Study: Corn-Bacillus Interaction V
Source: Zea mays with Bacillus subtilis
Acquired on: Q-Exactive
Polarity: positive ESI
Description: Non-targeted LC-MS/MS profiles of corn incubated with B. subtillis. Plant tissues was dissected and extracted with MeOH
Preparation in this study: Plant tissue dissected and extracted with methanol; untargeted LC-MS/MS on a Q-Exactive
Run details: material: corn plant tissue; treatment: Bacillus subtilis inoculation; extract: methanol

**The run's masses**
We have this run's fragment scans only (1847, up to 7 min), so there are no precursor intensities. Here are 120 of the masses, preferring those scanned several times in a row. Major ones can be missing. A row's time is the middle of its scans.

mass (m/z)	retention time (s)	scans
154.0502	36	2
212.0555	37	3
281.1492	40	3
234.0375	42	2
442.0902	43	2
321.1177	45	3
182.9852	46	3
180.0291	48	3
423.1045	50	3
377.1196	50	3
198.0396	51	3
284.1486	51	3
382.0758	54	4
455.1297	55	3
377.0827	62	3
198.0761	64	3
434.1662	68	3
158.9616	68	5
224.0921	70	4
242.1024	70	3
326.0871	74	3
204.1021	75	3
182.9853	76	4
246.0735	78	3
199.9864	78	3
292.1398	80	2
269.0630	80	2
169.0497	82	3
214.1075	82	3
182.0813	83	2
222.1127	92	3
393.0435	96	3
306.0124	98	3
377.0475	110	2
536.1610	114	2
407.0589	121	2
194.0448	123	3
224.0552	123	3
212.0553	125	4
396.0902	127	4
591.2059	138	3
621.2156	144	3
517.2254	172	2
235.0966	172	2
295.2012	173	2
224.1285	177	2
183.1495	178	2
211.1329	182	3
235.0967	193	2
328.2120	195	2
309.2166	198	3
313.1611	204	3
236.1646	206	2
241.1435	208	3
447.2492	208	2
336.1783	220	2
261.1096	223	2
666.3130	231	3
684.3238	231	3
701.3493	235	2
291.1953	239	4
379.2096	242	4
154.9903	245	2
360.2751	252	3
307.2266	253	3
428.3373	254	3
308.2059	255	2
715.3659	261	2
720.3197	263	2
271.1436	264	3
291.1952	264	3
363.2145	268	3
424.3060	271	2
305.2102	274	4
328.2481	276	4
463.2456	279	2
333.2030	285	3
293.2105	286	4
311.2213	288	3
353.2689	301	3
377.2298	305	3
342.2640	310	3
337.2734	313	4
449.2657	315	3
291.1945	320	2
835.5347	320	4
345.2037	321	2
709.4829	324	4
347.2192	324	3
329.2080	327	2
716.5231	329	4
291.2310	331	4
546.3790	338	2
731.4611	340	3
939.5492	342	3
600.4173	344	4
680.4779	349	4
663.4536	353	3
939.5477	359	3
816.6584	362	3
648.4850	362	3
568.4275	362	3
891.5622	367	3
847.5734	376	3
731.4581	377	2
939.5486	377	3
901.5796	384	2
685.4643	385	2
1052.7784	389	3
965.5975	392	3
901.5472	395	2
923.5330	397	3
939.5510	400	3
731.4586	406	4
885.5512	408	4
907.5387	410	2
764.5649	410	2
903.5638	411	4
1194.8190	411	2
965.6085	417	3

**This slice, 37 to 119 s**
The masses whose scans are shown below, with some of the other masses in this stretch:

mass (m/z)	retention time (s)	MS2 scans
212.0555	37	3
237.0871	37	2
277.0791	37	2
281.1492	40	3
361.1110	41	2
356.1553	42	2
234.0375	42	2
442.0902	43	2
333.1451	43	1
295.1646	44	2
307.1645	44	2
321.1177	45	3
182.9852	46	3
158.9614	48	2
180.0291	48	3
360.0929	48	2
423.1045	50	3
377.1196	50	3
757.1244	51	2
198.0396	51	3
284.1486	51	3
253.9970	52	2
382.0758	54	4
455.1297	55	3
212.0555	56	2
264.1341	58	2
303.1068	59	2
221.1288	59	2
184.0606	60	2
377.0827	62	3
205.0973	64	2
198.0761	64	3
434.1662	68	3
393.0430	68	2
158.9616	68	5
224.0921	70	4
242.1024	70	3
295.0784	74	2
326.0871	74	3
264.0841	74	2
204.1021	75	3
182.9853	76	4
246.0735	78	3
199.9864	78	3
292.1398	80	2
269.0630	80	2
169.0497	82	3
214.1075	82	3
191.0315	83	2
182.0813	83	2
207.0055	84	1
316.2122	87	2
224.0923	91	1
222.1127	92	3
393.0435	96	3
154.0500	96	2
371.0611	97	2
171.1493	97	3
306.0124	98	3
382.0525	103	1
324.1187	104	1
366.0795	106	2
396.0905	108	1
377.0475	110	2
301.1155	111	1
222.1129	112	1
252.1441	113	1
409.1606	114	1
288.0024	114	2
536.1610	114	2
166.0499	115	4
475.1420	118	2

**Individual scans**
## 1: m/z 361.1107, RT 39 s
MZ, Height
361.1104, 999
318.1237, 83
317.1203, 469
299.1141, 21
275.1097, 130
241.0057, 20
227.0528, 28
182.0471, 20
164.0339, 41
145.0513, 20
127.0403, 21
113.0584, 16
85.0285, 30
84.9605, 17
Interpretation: Likely formula C13H22O10 ([M+Na]+, ion C13H22NaO10+). Estimated probability 0.96.
Peaks: 361.1104 = C13H22NaO10+ (precursor); 317.1203 = C12H22NaO8+ (CO2 lost); 275.1097 = C10H20NaO7+ (C3H2O3 lost); 227.0528 = C8H12NaO6+ (C5H10O4 lost); 85.0285 = C4H5O2+

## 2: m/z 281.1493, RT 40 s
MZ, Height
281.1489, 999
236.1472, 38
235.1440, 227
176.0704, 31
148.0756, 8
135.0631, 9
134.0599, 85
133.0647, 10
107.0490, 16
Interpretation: Best ion formula, uncertain: C14H21N2O4+. Estimated probability 0.90. Class: Carboxylic acids and derivatives.
Chance of each structure for C14H20N2O4 [M+H]+: CCC(C)C(N=Cc1c(CO)cnc(C)c1O)C(=O)O, p=17%; Val-Tyr, CC(C)C(N)C(=O)NC(Cc1ccc(O)cc1)C(=O)O, p=3%; not listed, p=80%
Peaks: 281.1489 = C14H21N2O4+ (precursor); 235.1440 = C13H19N2O2+ (CH2O2 lost); 176.0704 = C10H10NO2+ (C4H11NO2 lost); 134.0599 = C8H8NO+ (C6H13NO3 lost); 133.0647 = C9H9O+ (C5H12N2O3 lost); 107.0490 = C7H7O+ (C7H14N2O3 lost)

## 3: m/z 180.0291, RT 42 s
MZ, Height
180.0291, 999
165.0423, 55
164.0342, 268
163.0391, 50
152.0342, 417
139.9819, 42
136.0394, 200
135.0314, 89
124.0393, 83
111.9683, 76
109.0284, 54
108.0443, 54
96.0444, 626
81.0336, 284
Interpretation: Composition C8H6NO4+; not identified further. Estimated probability 0.98.
Chance of each structure: 7-hydroxy-4H-1,4-benzoxazine-2,3-dione, O=c1[nH]c2ccc(O)cc2oc1=O as [M+H]+, p=9%; TRIBOA, O=C1C(O)Oc2cc(O)ccc2N1O as [M+H-H2O]+, p=6%; not listed, p=85%
Peaks: 180.0291 = C8H6NO4+ (precursor); 152.0342 = C7H6NO3+ (CO lost); 136.0394 = C7H6NO2+ (CO2 lost); 135.0314 = C7H5NO2+•; 124.0393 = C6H6NO2+ (C2O2 lost); 109.0284 = C6H5O2+ (C2HNO2 lost); 108.0443 = C6H6NO+ (C2O3 lost); 96.0444 = C5H6NO+ (C3O3 lost); 81.0336 = C5H5O+ (C3HNO3 lost)

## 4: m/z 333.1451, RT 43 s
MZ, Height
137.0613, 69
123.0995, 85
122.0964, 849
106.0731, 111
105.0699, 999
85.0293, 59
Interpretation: By mass alone: 122.0964 C8H12N+, 105.0699 C8H9+, 85.0293 C4H5O2+.

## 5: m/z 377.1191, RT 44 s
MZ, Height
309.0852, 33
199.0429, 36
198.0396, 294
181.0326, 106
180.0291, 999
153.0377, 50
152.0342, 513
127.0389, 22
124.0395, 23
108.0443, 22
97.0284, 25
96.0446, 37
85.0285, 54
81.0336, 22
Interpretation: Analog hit: HMBOA + O-Hex | COc1ccc2c(c1)OC(OC1OC(CO)C(O)C(O)C1O)C(=O)N2 | [M+NH4]+ | delta +1.9793 | +O -CH2. Formula C14H17NO10, [M+NH4]+. The link is tentative.
Peaks: 198.0396 = C8H8NO5+ (C6H13NO5 lost); 180.0291 = C8H6NO4+ (C6H15NO6 lost); 152.0342 = C7H6NO3+; 124.0395 = C6H6NO2+; 97.0284 = C5H5O2+; 85.0285 = C4H5O2+; 81.0336 = C5H5O+

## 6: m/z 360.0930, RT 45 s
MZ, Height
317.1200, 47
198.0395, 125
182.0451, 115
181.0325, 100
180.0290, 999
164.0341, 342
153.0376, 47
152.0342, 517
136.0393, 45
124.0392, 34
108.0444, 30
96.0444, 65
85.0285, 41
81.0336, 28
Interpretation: Appears at about the same time as scan 5, and the two masses fit one molecule, C14H17NO10, as [M+NH4]+ there and [M+H]+ here. Tentatively TRIBOA-glucoside, O=C1C(OC2OC(CO)C(O)C(O)C2O)Oc2cc(O)ccc2N1O or a related isomer (C14H17NO10, [M+H]+). Estimated probability 0.54.
Peaks: 198.0395 = C8H8NO5+ (C6H10O5 lost); 182.0451 = C8H8NO4+ (C6H10O6 lost); 180.0290 = C8H6NO4+ (C6H12O6 lost); 164.0341 = C8H6NO3+ (C6H12O7 lost); 152.0342 = C7H6NO3+; 136.0393 = C7H6NO2+; 96.0444 = C5H6NO+; 85.0285 = C4H5O2+

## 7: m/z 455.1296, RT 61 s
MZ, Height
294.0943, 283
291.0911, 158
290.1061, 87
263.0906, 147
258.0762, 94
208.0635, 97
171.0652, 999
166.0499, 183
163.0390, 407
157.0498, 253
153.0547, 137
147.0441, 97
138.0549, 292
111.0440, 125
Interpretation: Ranked ion formulas (unconfirmed): C19H23N2O11+ 0.30.

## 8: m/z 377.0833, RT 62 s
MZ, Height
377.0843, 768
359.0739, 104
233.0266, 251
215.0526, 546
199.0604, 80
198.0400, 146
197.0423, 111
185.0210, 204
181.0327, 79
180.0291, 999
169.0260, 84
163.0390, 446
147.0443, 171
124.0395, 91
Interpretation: Best ion formula, uncertain: C16H18NaO9+. Estimated probability 0.83.
Peaks: 377.0843 = C16H18NaO9+ (precursor); 359.0739 = C16H16NaO8+ (H2O lost); 233.0266 = C6H10NaO8+ (C10H8O lost); 215.0526 = C7H12NaO6+ (C9H6O3 lost); 199.0604 = C9H11O5+ (C7H7NaO4 lost); 197.0423 = C7H10NaO5+ (C9H8O4 lost); 185.0210 = C9H6NaO3+ (C7H12O6 lost); 169.0260 = C9H6NaO2+; 163.0390 = C9H7O3+; 147.0443 = C9H7O2+

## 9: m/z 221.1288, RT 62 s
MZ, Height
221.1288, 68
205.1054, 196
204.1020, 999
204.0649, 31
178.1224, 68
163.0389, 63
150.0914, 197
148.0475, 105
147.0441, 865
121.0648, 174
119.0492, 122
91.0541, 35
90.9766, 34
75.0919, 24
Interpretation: Tentatively N-(3-aminopropyl)-3-(4-hydroxyphenyl)prop-2-enimidic acid, NCCCNC(=O)C=Cc1ccc(O)cc1 (C12H16N2O2, [M+H]+). Estimated probability 0.68. Class: Cinnamic acids and derivatives.
Chance of each structure for C12H16N2O2 [M+H]+: N-(3-aminopropyl)-3-(4-hydroxyphenyl)prop-2-enimidic acid, NCCCNC(=O)C=Cc1ccc(O)cc1, p=68%; not listed, p=32%
Peaks: 221.1288 = C12H17N2O2+ (precursor); 204.1020 = C12H14NO2+ (NH3 lost); 178.1224 = C11H16NO+ (HNCO lost); 150.0914 = C9H12NO+ (C3H5NO lost); 147.0441 = C9H7O2+ (C3H10N2 lost); 121.0648 = C8H9O+ (C4H8N2O lost); 119.0492 = C8H7O+ (C4H10N2O lost)

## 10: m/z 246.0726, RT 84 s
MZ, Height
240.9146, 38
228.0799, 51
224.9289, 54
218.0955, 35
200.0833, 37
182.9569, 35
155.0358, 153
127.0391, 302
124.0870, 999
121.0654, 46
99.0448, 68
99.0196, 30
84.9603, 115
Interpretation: By mass alone: 99.0448 C5H7O2+. Ranked ion formulas (unconfirmed): C8H12N3O6+ 0.14.

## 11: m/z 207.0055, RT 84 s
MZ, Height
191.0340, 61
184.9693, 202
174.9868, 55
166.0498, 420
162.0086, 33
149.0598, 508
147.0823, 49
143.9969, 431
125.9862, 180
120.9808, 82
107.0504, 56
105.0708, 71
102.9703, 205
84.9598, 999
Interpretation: Best ion formula, uncertain: C8H8KO4+. This ion alone may not settle the call. Much of the strong signal is not assigned to this ion.

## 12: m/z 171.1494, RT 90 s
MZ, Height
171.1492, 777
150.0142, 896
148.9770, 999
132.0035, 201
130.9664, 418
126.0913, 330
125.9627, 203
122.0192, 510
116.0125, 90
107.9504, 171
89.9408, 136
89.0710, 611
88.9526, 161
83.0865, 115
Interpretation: Best ion formula, uncertain: C9H19N2O+. Possibly formed in the source. Much of the strong signal is not assigned to this ion.

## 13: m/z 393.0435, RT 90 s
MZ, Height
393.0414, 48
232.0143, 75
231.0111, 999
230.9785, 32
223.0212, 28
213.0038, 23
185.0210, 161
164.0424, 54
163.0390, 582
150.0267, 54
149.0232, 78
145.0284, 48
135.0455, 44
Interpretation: Tentatively 2-O-Caffeoylhydroxycitric acid, O=C(O)CC(O)(C(=O)O)C(OC(=O)C=Cc1ccc(O)c(O)c1)C(=O)O (C15H14O11, [M+Na]+). Estimated probability 0.59.
Chance of each structure for C15H14O11 [M+Na]+: 2-O-Caffeoylhydroxycitric acid, O=C(O)CC(O)(C(=O)O)C(OC(=O)C=Cc1ccc(O)c(O)c1)C(=O)O, p=59%; not listed, p=41%
Peaks: 393.0414 = C15H14NaO11+ (precursor); 231.0111 = C6H8NaO8+ (C9H6O3 lost); 185.0210 = C9H6NaO3+; 163.0390 = C9H7O3+; 149.0232 = C8H5O3+; 145.0284 = C9H5O2+

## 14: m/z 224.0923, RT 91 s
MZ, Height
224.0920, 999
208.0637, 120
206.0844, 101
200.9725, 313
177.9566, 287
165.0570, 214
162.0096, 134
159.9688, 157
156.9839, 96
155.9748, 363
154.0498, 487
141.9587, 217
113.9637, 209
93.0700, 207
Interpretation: Best ion formula, uncertain: C11H14NO4+.

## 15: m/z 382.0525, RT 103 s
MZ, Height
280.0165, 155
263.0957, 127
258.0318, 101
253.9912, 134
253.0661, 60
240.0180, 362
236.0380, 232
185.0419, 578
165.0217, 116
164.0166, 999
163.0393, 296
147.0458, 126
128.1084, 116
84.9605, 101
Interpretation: Unassigned.

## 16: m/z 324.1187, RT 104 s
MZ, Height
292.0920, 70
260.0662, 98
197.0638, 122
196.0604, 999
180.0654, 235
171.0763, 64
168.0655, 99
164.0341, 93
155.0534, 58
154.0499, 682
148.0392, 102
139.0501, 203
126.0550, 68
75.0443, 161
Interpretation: Best ion formula, uncertain: C14H18N3O6+. Estimated probability 0.81.
Peaks: 292.0920 = C13H14N3O5+ (CH4O lost); 260.0662 = C12H10N3O4+; 196.0604 = C9H10NO4+ (C5H8N2O2 lost); 180.0654 = C9H10NO3+ (C5H8N2O3 lost); 171.0763 = C7H11N2O3+ (C7H7NO3 lost); 168.0655 = C8H10NO3+ (C6H8N2O3 lost); 164.0341 = C8H6NO3+ (C6H12N2O3 lost); 154.0499 = C7H8NO3+ (C7H10N2O3 lost); 148.0392 = C8H6NO2+ (C6H12N2O4 lost); 139.0501 = C6H7N2O2+ (C8H11NO4 lost); 126.0550 = C6H8NO2+ (C8H10N2O4 lost); 75.0443 = C3H7O2+

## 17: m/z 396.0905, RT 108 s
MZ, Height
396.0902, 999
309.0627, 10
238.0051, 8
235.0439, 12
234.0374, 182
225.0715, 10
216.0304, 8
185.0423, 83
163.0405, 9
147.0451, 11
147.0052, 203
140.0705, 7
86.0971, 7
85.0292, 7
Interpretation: Tentatively DIMBOA + O-Hex, COc1ccc2c(c1)OC(OC1OC(CO)C(O)C(O)C1O)C(=O)N2O or a related isomer (C15H19NO10, [M+Na]+). Estimated probability 0.52.
Peaks: 396.0902 = C15H19NNaO10+ (precursor); 234.0374 = C9H9NNaO5+ (C6H10O5 lost); 216.0304 = C11H6NO4+; 185.0423 = C6H10NaO5+; 147.0052 = C6H4NaO3+

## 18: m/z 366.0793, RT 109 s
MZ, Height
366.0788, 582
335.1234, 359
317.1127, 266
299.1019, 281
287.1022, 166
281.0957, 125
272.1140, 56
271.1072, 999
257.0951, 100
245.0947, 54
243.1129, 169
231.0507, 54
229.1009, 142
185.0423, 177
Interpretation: Composition C14H17NNaO9+; not identified further. This scan alone may not settle the call.

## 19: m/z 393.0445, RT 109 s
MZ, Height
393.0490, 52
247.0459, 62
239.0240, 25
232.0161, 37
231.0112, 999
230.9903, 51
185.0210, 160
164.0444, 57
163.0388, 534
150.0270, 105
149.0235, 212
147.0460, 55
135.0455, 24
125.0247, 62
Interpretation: Tentatively 2-O-Caffeoylhydroxycitric acid, O=C(O)CC(O)(C(=O)O)C(OC(=O)C=Cc1ccc(O)c(O)c1)C(=O)O (C15H14O11, [M+Na]+). Estimated probability 0.58.
Chance of each structure for C15H14O11 [M+Na]+: 2-O-Caffeoylhydroxycitric acid, O=C(O)CC(O)(C(=O)O)C(OC(=O)C=Cc1ccc(O)c(O)c1)C(=O)O, p=58%; not listed, p=42%
Peaks: 247.0459 = C9H11O8+ (C6H3NaO3 lost); 231.0112 = C6H8NaO8+ (C9H6O3 lost); 185.0210 = C9H6NaO3+; 163.0388 = C9H7O3+; 149.0235 = C8H5O3+

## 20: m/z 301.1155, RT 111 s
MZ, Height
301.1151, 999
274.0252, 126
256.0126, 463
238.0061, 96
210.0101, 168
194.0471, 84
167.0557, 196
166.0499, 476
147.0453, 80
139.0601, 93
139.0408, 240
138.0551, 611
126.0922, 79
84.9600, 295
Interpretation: By mass alone: 126.0922 C7H12NO+.

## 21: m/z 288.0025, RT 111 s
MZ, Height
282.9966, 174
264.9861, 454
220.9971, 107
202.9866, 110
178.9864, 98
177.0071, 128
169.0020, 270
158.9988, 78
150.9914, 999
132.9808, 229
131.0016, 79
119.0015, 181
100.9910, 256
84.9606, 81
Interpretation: Likely calcium adduct ion: CaC9H9N2O5Na+. Estimated probability 0.73.

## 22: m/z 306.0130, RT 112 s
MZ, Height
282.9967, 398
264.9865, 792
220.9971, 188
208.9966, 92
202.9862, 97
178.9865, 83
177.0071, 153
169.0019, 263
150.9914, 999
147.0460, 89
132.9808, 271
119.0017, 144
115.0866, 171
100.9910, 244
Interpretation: Likely iron adduct ion: FeC6H15N2O7Na+. Estimated probability 0.83.

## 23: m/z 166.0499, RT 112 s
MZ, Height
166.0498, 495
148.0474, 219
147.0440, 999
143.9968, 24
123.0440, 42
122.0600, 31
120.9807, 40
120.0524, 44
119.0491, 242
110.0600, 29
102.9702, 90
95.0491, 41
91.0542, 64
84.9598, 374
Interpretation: Best ion formula, uncertain: C8H8NO3+. Possibly formed in the source. Much of the strong signal is not assigned to this ion.

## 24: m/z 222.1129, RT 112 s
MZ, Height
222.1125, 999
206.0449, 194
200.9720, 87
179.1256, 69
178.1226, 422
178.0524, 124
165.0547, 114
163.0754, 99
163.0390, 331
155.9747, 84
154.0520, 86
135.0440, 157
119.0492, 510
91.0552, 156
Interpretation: Likely formula C12H15NO3 ([M+H]+, ion C12H16NO3+). Estimated probability 0.83.
Peaks: 222.1125 = C12H16NO3+ (precursor); 178.1226 = C11H16NO+ (CO2 lost); 165.0547 = C9H9O3+ (C3H7N lost); 163.0754 = C10H11O2+ (C2H5NO lost); 163.0390 = C9H7O3+ (C3H9N lost); 135.0440 = C8H7O2+ (C4H9NO lost); 119.0492 = C8H7O+ (C4H9NO2 lost); 91.0552 = C7H7+ (C5H9NO3 lost)

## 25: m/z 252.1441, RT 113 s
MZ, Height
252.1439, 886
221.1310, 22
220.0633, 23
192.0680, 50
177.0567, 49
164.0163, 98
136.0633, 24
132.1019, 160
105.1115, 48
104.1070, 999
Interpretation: By mass alone: 104.1070 C5H14NO+. Ranked ion formulas (unconfirmed): C10H22NO6+ 0.49.

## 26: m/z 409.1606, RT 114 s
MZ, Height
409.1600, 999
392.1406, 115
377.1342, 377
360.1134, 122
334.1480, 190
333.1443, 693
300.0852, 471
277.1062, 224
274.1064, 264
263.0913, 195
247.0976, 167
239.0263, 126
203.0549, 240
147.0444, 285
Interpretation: Mass differences fit CH4O to 377.1342. Ranked ion formulas (unconfirmed): C19H25N2O8+ 0.37.

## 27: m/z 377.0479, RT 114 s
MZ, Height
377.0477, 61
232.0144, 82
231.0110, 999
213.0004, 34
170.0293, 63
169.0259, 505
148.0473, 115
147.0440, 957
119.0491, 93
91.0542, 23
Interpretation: Tentatively O=C(O)CC(O)(C(=O)O)C(OC(=O)C=Cc1ccc(O)cc1)C(=O)O (C15H14O10, [M+Na]+). Estimated probability 0.61.
Chance of each structure for C15H14O10 [M+Na]+: O=C(O)CC(O)(C(=O)O)C(OC(=O)C=Cc1ccc(O)cc1)C(=O)O, p=61%; not listed, p=39%
Peaks: 377.0477 = C15H14NaO10+ (precursor); 231.0110 = C6H8NaO8+ (C9H6O2 lost); 169.0259 = C9H6NaO2+; 147.0440 = C9H7O2+; 119.0491 = C8H7O+

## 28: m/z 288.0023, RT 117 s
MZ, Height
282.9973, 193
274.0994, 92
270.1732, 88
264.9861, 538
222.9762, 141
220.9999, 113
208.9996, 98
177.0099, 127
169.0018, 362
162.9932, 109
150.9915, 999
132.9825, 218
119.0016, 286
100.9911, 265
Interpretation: Likely calcium adduct ion: CaC9H9N2O5Na+. Estimated probability 0.73.

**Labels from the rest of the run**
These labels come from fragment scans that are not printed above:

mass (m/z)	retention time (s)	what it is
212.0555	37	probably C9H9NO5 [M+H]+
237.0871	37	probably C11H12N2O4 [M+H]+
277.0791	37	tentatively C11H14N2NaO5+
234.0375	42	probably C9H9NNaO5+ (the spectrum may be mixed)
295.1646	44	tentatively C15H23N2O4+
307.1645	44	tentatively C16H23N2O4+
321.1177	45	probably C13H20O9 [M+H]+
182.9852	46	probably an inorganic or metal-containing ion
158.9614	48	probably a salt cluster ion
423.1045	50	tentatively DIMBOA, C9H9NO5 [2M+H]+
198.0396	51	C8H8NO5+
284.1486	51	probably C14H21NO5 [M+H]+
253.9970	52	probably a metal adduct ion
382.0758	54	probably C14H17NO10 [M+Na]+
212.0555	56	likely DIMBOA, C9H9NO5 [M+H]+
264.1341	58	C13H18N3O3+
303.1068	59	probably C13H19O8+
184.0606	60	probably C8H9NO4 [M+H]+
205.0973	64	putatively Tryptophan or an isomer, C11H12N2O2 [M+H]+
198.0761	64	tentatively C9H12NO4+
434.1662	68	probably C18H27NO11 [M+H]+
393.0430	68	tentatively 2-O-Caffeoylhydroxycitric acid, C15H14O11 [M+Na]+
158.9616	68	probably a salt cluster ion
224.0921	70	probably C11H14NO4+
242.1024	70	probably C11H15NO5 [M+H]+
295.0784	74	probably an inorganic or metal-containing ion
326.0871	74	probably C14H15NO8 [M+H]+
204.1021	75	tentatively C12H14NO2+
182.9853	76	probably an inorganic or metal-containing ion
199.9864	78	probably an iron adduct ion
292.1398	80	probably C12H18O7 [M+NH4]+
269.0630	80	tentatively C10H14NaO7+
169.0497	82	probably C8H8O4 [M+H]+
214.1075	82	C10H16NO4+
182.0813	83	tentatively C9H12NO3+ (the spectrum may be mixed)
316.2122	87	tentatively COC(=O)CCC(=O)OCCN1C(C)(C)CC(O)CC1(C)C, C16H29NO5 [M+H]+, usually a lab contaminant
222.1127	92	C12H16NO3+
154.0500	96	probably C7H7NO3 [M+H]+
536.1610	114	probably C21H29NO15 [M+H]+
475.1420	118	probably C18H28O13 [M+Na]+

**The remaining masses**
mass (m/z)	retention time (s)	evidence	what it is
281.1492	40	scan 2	tentatively C14H21N2O4+
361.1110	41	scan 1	probably C13H22O10 [M+Na]+
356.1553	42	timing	probably [M+NH4]+ of the molecule that gives 361.1110 (C13H22O10)
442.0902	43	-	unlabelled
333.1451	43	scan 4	unlabelled
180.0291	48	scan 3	C8H6NO4+
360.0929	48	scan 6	tentatively TRIBOA-glucoside or an isomer, C14H17NO10 [M+H]+
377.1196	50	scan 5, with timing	probably [M+NH4]+ of the molecule that gives 360.0929 (tentatively TRIBOA-glucoside or an isomer)
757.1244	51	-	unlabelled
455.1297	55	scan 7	unlabelled
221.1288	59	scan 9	tentatively N-(3-aminopropyl)-3-(4-hydroxyphenyl)prop-2-enimidic acid, C12H16N2O2 [M+H]+
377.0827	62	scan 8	tentatively C16H18NaO9+
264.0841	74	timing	probably [M+Na]+ of the molecule that gives 242.1024 (C11H15NO5)
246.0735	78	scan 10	unlabelled
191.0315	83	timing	probably [M+Na]+ of the molecule that gives 169.0497 (C8H8O4)
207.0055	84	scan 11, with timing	probably [M+K]+ of the molecule that gives 169.0497 (C8H8O4)
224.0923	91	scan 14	tentatively C11H14NO4+
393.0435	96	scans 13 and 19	tentatively 2-O-Caffeoylhydroxycitric acid, C15H14O11 [M+Na]+
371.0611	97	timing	probably [M+H]+ of the molecule that gives 393.0435 (tentatively 2-O-Caffeoylhydroxycitric acid)
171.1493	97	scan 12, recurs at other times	tentatively C9H19N2O+ (the spectrum may be mixed) (perhaps background, or a peak's tail)
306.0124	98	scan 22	probably an iron adduct ion
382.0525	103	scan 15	unlabelled
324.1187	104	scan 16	tentatively C14H18N3O6+
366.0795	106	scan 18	probably C14H17NNaO9+
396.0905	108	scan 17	tentatively DIMBOA + O-Hex or an isomer, C15H19NO10 [M+Na]+
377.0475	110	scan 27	tentatively O=C(O)CC(O)(C(=O)O)C(OC(=O)C=Cc1ccc(O)cc1)C(=O)O, C15H14O10 [M+Na]+
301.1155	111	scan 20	unlabelled
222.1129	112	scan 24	probably C12H15NO3 [M+H]+
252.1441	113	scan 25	unlabelled
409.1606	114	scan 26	unlabelled
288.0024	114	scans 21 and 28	probably a calcium adduct ion
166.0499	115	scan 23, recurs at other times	tentatively C8H8NO3+ (the spectrum may be mixed) (perhaps background, or a peak's tail)

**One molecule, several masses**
- At 41 s, 2 masses probably come from one molecule, C13H22O10: 361.1110 [M+Na]+ and 356.1553 [M+NH4]+.
- At 48 s, 2 masses probably come from one molecule, tentatively TRIBOA-glucoside or an isomer (C14H17NO10): 360.0929 [M+H]+ and 377.1196 [M+NH4]+.
- At 70 s, 2 masses probably come from one molecule, C11H15NO5: 242.1024 [M+H]+ and 264.0841 [M+Na]+.
- At 82 s, 3 masses probably come from one molecule, C8H8O4: 169.0497 [M+H]+, 191.0315 [M+Na]+ and 207.0055 [M+K]+.
- At 96 s, 2 masses probably come from one molecule, tentatively 2-O-Caffeoylhydroxycitric acid (C15H14O11): 393.0435 [M+Na]+ and 371.0611 [M+H]+.